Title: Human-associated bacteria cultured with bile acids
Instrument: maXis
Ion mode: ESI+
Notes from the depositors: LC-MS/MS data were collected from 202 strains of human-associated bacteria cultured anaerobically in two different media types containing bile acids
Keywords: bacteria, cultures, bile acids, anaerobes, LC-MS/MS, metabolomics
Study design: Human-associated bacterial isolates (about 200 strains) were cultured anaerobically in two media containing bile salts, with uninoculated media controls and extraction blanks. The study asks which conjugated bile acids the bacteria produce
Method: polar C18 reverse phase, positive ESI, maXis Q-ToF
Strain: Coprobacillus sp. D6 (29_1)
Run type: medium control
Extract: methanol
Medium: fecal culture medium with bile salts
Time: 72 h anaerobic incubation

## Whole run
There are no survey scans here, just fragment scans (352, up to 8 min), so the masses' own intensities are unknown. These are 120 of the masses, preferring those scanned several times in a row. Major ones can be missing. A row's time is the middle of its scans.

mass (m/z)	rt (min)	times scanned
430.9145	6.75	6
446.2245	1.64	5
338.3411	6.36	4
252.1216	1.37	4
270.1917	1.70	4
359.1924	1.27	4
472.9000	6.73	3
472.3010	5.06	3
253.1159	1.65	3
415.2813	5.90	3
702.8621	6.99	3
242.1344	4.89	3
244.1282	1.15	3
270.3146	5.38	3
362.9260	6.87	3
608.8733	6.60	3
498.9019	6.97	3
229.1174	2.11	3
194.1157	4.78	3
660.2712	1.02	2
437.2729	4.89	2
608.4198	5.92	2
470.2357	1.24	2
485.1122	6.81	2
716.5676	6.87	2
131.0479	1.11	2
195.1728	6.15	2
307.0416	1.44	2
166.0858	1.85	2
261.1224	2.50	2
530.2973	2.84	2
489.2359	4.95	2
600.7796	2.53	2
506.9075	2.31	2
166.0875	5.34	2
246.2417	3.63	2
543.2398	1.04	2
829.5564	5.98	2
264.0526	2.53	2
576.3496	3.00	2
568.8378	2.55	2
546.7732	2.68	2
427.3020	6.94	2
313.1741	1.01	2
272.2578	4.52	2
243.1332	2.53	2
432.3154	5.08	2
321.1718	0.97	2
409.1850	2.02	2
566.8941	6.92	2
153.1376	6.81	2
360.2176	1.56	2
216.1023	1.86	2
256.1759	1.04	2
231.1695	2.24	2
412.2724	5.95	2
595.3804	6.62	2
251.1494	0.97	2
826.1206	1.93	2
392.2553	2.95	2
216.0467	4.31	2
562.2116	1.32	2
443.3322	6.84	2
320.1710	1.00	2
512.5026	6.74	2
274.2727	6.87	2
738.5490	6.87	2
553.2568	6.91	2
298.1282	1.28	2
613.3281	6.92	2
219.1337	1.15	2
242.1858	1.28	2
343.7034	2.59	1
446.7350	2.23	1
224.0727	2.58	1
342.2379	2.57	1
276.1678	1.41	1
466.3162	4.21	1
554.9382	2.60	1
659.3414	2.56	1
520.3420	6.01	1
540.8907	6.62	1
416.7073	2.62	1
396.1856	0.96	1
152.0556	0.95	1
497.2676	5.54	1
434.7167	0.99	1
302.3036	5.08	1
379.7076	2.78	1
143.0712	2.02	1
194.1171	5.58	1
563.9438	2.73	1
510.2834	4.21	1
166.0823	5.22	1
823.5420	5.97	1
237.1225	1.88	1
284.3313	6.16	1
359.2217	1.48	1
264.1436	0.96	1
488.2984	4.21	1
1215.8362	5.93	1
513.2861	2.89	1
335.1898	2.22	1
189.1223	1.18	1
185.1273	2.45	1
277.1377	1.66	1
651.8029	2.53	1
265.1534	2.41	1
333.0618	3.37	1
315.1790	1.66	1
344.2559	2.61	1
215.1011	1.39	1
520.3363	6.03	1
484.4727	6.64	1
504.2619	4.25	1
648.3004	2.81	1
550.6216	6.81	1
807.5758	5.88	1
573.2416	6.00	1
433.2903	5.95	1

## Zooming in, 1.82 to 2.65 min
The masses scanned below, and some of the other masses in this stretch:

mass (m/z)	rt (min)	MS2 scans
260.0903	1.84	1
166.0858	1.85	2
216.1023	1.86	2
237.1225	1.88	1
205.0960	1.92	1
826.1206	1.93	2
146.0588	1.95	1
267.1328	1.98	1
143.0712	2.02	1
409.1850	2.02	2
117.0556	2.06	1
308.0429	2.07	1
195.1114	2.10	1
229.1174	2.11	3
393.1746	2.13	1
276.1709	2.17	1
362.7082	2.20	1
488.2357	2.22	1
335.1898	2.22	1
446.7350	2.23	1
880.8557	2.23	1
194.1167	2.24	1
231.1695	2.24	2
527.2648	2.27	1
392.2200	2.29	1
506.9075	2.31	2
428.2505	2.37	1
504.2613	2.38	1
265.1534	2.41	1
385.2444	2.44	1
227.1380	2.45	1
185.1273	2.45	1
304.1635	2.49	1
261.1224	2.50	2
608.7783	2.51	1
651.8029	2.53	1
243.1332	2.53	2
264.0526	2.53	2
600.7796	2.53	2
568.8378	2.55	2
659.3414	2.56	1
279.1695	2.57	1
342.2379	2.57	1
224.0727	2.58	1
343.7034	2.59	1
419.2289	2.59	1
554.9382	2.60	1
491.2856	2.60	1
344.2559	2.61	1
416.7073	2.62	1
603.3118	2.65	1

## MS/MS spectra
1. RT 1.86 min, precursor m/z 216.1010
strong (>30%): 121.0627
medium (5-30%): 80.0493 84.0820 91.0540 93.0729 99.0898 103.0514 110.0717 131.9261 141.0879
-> Best ion formula, uncertain: C13H14NO2+. A better scan would help confirm this. Much of the strong signal is not assigned to this ion.

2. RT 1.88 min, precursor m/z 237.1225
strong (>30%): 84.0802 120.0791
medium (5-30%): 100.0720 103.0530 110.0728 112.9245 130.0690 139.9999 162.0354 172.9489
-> Ion formula C12H17N2O3+; adduct and structure open. A better scan would help confirm this.

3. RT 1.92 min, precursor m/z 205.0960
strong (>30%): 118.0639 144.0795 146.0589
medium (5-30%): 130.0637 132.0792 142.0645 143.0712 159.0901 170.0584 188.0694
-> Best ion formula, uncertain: C11H13N2O2+. A better scan would help confirm this.

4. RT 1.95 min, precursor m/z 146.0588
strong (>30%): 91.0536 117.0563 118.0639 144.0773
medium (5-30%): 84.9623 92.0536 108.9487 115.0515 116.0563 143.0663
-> Losses from the precursor: CO to 118.0639. Fragments with one fitting formula: 91.0536 C7H7+. Commonly read as 91.0536 (benzyl or tropylium), though other structures fit.

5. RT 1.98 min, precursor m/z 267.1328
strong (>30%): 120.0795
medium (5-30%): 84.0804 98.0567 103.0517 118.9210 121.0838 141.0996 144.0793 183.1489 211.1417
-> Ion formula C13H19N2O4+; adduct and structure open. A better scan would help confirm this.

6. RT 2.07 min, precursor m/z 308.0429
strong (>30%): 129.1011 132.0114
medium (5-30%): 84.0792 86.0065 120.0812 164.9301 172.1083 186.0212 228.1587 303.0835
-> Losses from the precursor: C6H8O6 to 132.0114. Fragments with one fitting formula: 120.0812 C8H10N+.

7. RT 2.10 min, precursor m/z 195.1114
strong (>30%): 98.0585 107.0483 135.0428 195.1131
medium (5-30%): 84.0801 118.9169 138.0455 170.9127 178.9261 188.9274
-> Fragments with one fitting formula: 84.0801 C5H10N+.

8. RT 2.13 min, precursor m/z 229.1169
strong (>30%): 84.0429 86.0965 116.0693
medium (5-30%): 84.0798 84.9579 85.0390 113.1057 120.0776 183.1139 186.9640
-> Best ion formula, uncertain: C10H17N2O4+. A better scan would help confirm this.

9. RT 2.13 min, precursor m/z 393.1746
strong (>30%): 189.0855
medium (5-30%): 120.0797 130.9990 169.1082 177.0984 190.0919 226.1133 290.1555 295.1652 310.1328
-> Best ion formula, uncertain: C18H25N4O6+. A better scan would help confirm this.

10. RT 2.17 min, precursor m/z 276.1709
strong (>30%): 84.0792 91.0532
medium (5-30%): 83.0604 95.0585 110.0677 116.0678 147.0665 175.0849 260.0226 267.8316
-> Best ion formula, uncertain: C15H22N3O2+. A better scan would help confirm this. Much of the strong signal is not assigned to this ion.

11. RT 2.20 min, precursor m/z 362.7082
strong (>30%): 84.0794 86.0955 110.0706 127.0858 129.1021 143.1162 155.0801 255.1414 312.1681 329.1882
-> Fragments with one fitting formula: 110.0706 C5H8N3+, 86.0955 C5H12N+. Commonly read as 110.0706 (histidine immonium), 86.0955 (leucine or isoleucine immonium), though other structures fit.

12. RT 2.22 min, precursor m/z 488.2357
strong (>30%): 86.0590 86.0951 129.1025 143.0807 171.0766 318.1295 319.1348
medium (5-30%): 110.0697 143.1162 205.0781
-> C20H34N5O9+; most likely C20H33N5O9 as [M+H]+. No structure assigned.
Peak formulas, by exact mass: 318.1295 C12H20N3O7+ | 171.0766 C7H11N2O3+ | 143.0807 C6H11N2O2+ | 129.1025 C6H13N2O+
Ranked candidates for C20H33N5O9 [M+H]+: CC(C)CC(NC(=O)CN)C(=O)N1CC(O)CC1C(=O)NCC(=O)NC(CCC(=O)O)C(=O)O, p=0.25 | CCC(C)C(NC(=O)CN)C(=O)N1CC(O)CC1C(=O)NCC(=O)NC(CCC(=O)O)C(=O)O (in silico), p=0.03 | other, p=0.72

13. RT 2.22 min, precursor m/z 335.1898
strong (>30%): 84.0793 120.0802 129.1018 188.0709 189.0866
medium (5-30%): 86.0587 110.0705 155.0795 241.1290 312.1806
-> Fragments with one fitting formula: 120.0802 C8H10N+, 110.0705 C5H8N3+. Commonly read as 120.0802 (phenylalanine immonium), 110.0705 (histidine immonium), though other structures fit.

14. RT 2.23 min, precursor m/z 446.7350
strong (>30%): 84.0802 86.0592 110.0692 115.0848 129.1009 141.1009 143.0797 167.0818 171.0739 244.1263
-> Fragments with one fitting formula: 86.0592 C4H8NO+, 84.0802 C5H10N+. Commonly read as 84.0802 (lysine or pipecolate immonium), though other structures fit.

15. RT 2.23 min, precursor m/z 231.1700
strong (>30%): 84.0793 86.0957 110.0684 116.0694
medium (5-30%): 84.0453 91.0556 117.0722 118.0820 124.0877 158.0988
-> Best ion formula, uncertain: C11H23N2O3+.

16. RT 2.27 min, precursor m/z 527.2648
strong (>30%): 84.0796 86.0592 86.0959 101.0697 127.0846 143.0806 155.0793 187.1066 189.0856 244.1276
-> Fragments with one fitting formula: 143.0806 C6H11N2O2+, 86.0959 C5H12N+, 86.0592 C4H8NO+. Commonly read as 86.0959 (leucine or isoleucine immonium), though other structures fit.

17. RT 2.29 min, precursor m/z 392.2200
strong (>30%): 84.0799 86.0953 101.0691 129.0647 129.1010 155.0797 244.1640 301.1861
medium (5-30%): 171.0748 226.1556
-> Fragments with one fitting formula: 84.0799 C5H10N+. Commonly read as 84.0799 (lysine or pipecolate immonium), though other structures fit.

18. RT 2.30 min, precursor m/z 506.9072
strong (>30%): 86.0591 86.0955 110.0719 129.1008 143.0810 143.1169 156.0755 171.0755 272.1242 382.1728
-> Fragments with one fitting formula: 143.0810 C6H11N2O2+, 86.0955 C5H12N+, 86.0591 C4H8NO+. Commonly read as 86.0955 (leucine or isoleucine immonium), though other structures fit.

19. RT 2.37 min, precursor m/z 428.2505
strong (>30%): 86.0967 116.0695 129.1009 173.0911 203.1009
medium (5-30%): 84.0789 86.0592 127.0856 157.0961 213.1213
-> C19H34N5O6+; most likely C19H33N5O6 as [M+H]+. No structure assigned.
Peak formulas, by exact mass: 213.1213 C8H15N5O2+• | 86.0967 C5H12N+ | 86.0592 C4H8NO+
Ranked candidates for C19H33N5O6 [M+H]+: CC(C)C(NC(=O)CN)C(=O)NC(C(=O)NCC(=O)N1CCCC1C(=O)O)C(C)C (in silico), p=0.10 | other, p=0.90

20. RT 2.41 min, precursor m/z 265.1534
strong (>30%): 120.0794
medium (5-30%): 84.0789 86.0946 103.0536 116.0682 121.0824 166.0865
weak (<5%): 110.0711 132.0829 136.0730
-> Ion formula C14H21N2O3+; adduct and structure open. A better scan would help confirm this.

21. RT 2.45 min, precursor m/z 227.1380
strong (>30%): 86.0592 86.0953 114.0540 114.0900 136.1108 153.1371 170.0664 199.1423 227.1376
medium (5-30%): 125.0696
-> Ion formula C11H19N2O3+; adduct and structure open. A better scan would help confirm this.

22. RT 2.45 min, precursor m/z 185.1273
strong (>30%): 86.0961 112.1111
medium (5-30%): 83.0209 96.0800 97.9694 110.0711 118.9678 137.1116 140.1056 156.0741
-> C9H17N2O2+; most likely C9H16N2O2 as [M+H]+. No structure assigned. A better scan would help confirm this.
Peak formulas, by exact mass: 112.1111 C7H14N+ (C2H3NO2 lost) | 96.0800 C6H10N+ (C3H7NO2 lost) | 86.0961 C5H12N+ (C4H5NO2 lost)
Ranked candidates for C9H16N2O2 [M+H]+: 3-methyl-6-(2-methylpropyl)piperazine-2,5-dione, CC(C)CC1NC(=O)C(C)NC1=O, p=0.15 | 3-[(2S)-Butan-2-yl]-6-methylpiperazine-2,5-dione, CCC(C)C1NC(=O)C(C)NC1=O, p=0.07 | other, p=0.78

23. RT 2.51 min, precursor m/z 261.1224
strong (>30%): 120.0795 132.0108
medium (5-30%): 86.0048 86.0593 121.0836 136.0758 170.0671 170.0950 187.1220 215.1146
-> Ion formula C14H17N2O3+; adduct and structure open. A better scan would help confirm this.

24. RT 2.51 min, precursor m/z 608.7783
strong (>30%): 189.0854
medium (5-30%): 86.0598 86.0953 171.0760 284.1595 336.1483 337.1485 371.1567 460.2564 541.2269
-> Fragments with one fitting formula: 171.0760 C7H11N2O3+, 86.0598 C4H8NO+.

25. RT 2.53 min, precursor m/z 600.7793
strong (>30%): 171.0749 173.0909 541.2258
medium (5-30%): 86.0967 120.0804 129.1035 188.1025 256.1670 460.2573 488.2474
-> Fragments with one fitting formula: 120.0804 C8H10N+, 86.0967 C5H12N+. Commonly read as 120.0804 (phenylalanine immonium), though other structures fit.

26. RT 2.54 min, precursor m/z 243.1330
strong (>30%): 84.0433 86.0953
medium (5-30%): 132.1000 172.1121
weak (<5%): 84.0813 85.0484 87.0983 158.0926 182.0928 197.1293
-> Best ion formula, uncertain: C11H19N2O4+. A better scan would help confirm this.

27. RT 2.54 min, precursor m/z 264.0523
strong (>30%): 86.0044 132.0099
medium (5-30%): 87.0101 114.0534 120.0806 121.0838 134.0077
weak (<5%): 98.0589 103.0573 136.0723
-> Losses from the precursor: C5H8O4 to 132.0099. Fragments with one fitting formula: 120.0806 C8H10N+.

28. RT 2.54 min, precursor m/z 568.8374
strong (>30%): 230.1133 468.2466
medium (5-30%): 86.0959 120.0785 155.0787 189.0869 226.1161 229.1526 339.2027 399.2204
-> Fragments with one fitting formula: 86.0959 C5H12N+.

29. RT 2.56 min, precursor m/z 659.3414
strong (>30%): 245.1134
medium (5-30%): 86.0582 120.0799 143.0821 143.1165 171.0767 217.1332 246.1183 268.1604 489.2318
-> Best ion formula, uncertain: C32H47N6O9+.
Peak formulas, by exact mass: 268.1604 C8H22N5O5+ | 217.1332 C13H17N2O+ | 171.0767 C7H11N2O3+ | 143.0821 C6H11N2O2+ | 120.0799 C8H10N+
Ranked candidates for C32H46N6O9 [M+H]+: CC(NC(=O)C(N)C(C)C)C(=O)N1CCCC1C(=O)NC(Cc1ccccc1)C(=O)N1CCCC1C(=O)NC(CCC(=O)O)C(=O)O, p=0.35 | other, p=0.65

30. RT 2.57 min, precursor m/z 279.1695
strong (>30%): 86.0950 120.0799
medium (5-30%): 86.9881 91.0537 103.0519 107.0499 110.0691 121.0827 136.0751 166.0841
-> C15H23N2O3+; most likely C15H22N2O3 as [M+H]+. No structure assigned. A better scan would help confirm this.
Peak formulas, by exact mass: 136.0751 C8H10NO+ | 120.0799 C8H10N+ | 107.0499 C7H7O+ | 91.0537 C7H7+
Ranked candidates for C15H22N2O3 [M+H]+: H-Leu-Phe-OH, CC(C)CC(N)C(=O)NC(Cc1ccccc1)C(=O)O, p=0.08 | H-Ile-Phe, CCC(C)C(N)C(=O)NC(Cc1ccccc1)C(=O)O, p=0.07 | other, p=0.85

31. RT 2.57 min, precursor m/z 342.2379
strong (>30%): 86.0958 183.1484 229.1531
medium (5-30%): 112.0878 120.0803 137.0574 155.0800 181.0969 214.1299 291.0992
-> C17H32N3O4+; most likely C17H31N3O4 as [M+H]+. No structure assigned. Class: Carboxylic acids and derivatives.
Peak formulas, by exact mass: 183.1484 C10H19N2O+ | 181.0969 C9H13N2O2+ | 137.0574 C6H7N3O+• | 120.0803 C8H10N+ | 112.0878 C5H10N3+ | 86.0958 C5H12N+
Ranked candidates for C17H31N3O4 [M+H]+: diprotin A, CCC(C)C(N)C(=O)N1CCCC1C(=O)NC(C(=O)O)C(C)CC, p=0.24 | Ile-Ile-Pro, CCC(C)C(N)C(=O)NC(C(=O)N1CCCC1C(=O)O)C(C)CC, p=0.12 | Leu-Pro-Ile, CCC(C)C(NC(=O)C1CCCN1C(=O)C(N)CC(C)C)C(=O)O, p=0.07 | Ile-Leu-Pro, CCC(C)C(N)C(=O)NC(CC(C)C)C(=O)N1CCCC1C(=O)O, p=0.06 | Ile-Pro-Leu, CCC(C)C(N)C(=O)N1CCCC1C(=O)NC(CC(C)C)C(=O)O, p=0.04 | other, p=0.47

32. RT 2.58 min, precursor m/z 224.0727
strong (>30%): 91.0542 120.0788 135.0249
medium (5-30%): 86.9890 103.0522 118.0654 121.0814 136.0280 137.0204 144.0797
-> Best ion formula, uncertain: C11H14NO2S+. A better scan would help confirm this.

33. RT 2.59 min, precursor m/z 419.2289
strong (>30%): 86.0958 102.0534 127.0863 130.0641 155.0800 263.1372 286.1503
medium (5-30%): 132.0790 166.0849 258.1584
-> C21H31N4O5+; most likely C21H30N4O5 as [M+H]+. No structure assigned. A better scan would help confirm this.
Peak formulas, by exact mass: 166.0849 C7H10N4O+• | 127.0863 C6H11N2O+ | 86.0958 C5H12N+

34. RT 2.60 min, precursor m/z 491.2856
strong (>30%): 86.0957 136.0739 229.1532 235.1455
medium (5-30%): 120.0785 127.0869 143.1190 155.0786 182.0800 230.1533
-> Best ion formula, uncertain: C25H39N4O6+.
Peak formulas, by exact mass: 230.1533 C15H20NO+ | 127.0869 C6H11N2O+ | 86.0957 C5H12N+
Ranked candidates for C25H38N4O6 [M+H]+: tyrosyl-l-valyl-l-prolyl-l-leucine, CC(C)CC(NC(=O)C1CCCN1C(=O)C(NC(=O)C(N)Cc1ccc(O)cc1)C(C)C)C(=O)O, p=0.28 | other, p=0.72

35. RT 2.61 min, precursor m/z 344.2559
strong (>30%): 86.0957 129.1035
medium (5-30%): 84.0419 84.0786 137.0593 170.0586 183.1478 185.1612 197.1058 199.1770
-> Best ion formula, uncertain: C17H34N3O4+. A better scan would help confirm this.

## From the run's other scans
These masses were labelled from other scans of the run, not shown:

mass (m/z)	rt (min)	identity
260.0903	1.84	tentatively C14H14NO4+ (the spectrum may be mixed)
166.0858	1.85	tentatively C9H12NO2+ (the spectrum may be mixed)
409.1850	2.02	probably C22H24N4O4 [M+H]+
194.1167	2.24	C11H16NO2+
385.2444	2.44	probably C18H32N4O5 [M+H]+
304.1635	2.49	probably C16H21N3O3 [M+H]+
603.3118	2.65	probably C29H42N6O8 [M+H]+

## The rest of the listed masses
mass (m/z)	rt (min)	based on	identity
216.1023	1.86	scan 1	tentatively C13H14NO2+ (the spectrum may be mixed)
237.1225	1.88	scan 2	probably C12H17N2O3+
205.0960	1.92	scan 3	tentatively C11H13N2O2+
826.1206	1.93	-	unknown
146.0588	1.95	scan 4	unknown
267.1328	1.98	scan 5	probably C13H19N2O4+
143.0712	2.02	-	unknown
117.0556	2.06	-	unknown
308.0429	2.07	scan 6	unknown
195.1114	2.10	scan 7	unknown
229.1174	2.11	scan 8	tentatively C10H17N2O4+
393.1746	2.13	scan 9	tentatively C18H25N4O6+
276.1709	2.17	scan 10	tentatively C15H22N3O2+ (the spectrum may be mixed)
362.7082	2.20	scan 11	unknown
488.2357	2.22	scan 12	probably C20H33N5O9 [M+H]+
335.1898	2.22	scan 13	unknown
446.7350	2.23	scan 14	unknown
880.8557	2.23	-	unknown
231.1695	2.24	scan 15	tentatively C11H23N2O3+
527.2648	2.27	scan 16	unknown
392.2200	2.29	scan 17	unknown
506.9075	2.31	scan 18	unknown
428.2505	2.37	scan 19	probably C19H33N5O6 [M+H]+
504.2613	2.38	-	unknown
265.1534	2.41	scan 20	probably C14H21N2O3+
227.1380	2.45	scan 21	probably C11H19N2O3+
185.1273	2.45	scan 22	probably C9H16N2O2 [M+H]+
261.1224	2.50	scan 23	probably C14H17N2O3+
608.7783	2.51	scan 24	unknown
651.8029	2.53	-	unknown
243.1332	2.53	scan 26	tentatively C11H19N2O4+
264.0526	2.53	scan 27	unknown
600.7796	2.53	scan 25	unknown
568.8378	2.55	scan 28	unknown
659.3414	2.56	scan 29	tentatively C32H47N6O9+
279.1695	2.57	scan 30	probably C15H22N2O3 [M+H]+
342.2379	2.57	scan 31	probably C17H31N3O4 [M+H]+
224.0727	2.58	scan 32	tentatively C11H14NO2S+
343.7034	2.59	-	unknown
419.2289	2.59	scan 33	probably C21H30N4O5 [M+H]+
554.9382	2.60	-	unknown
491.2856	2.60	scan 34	tentatively C25H39N4O6+
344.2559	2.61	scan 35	tentatively C17H34N3O4+
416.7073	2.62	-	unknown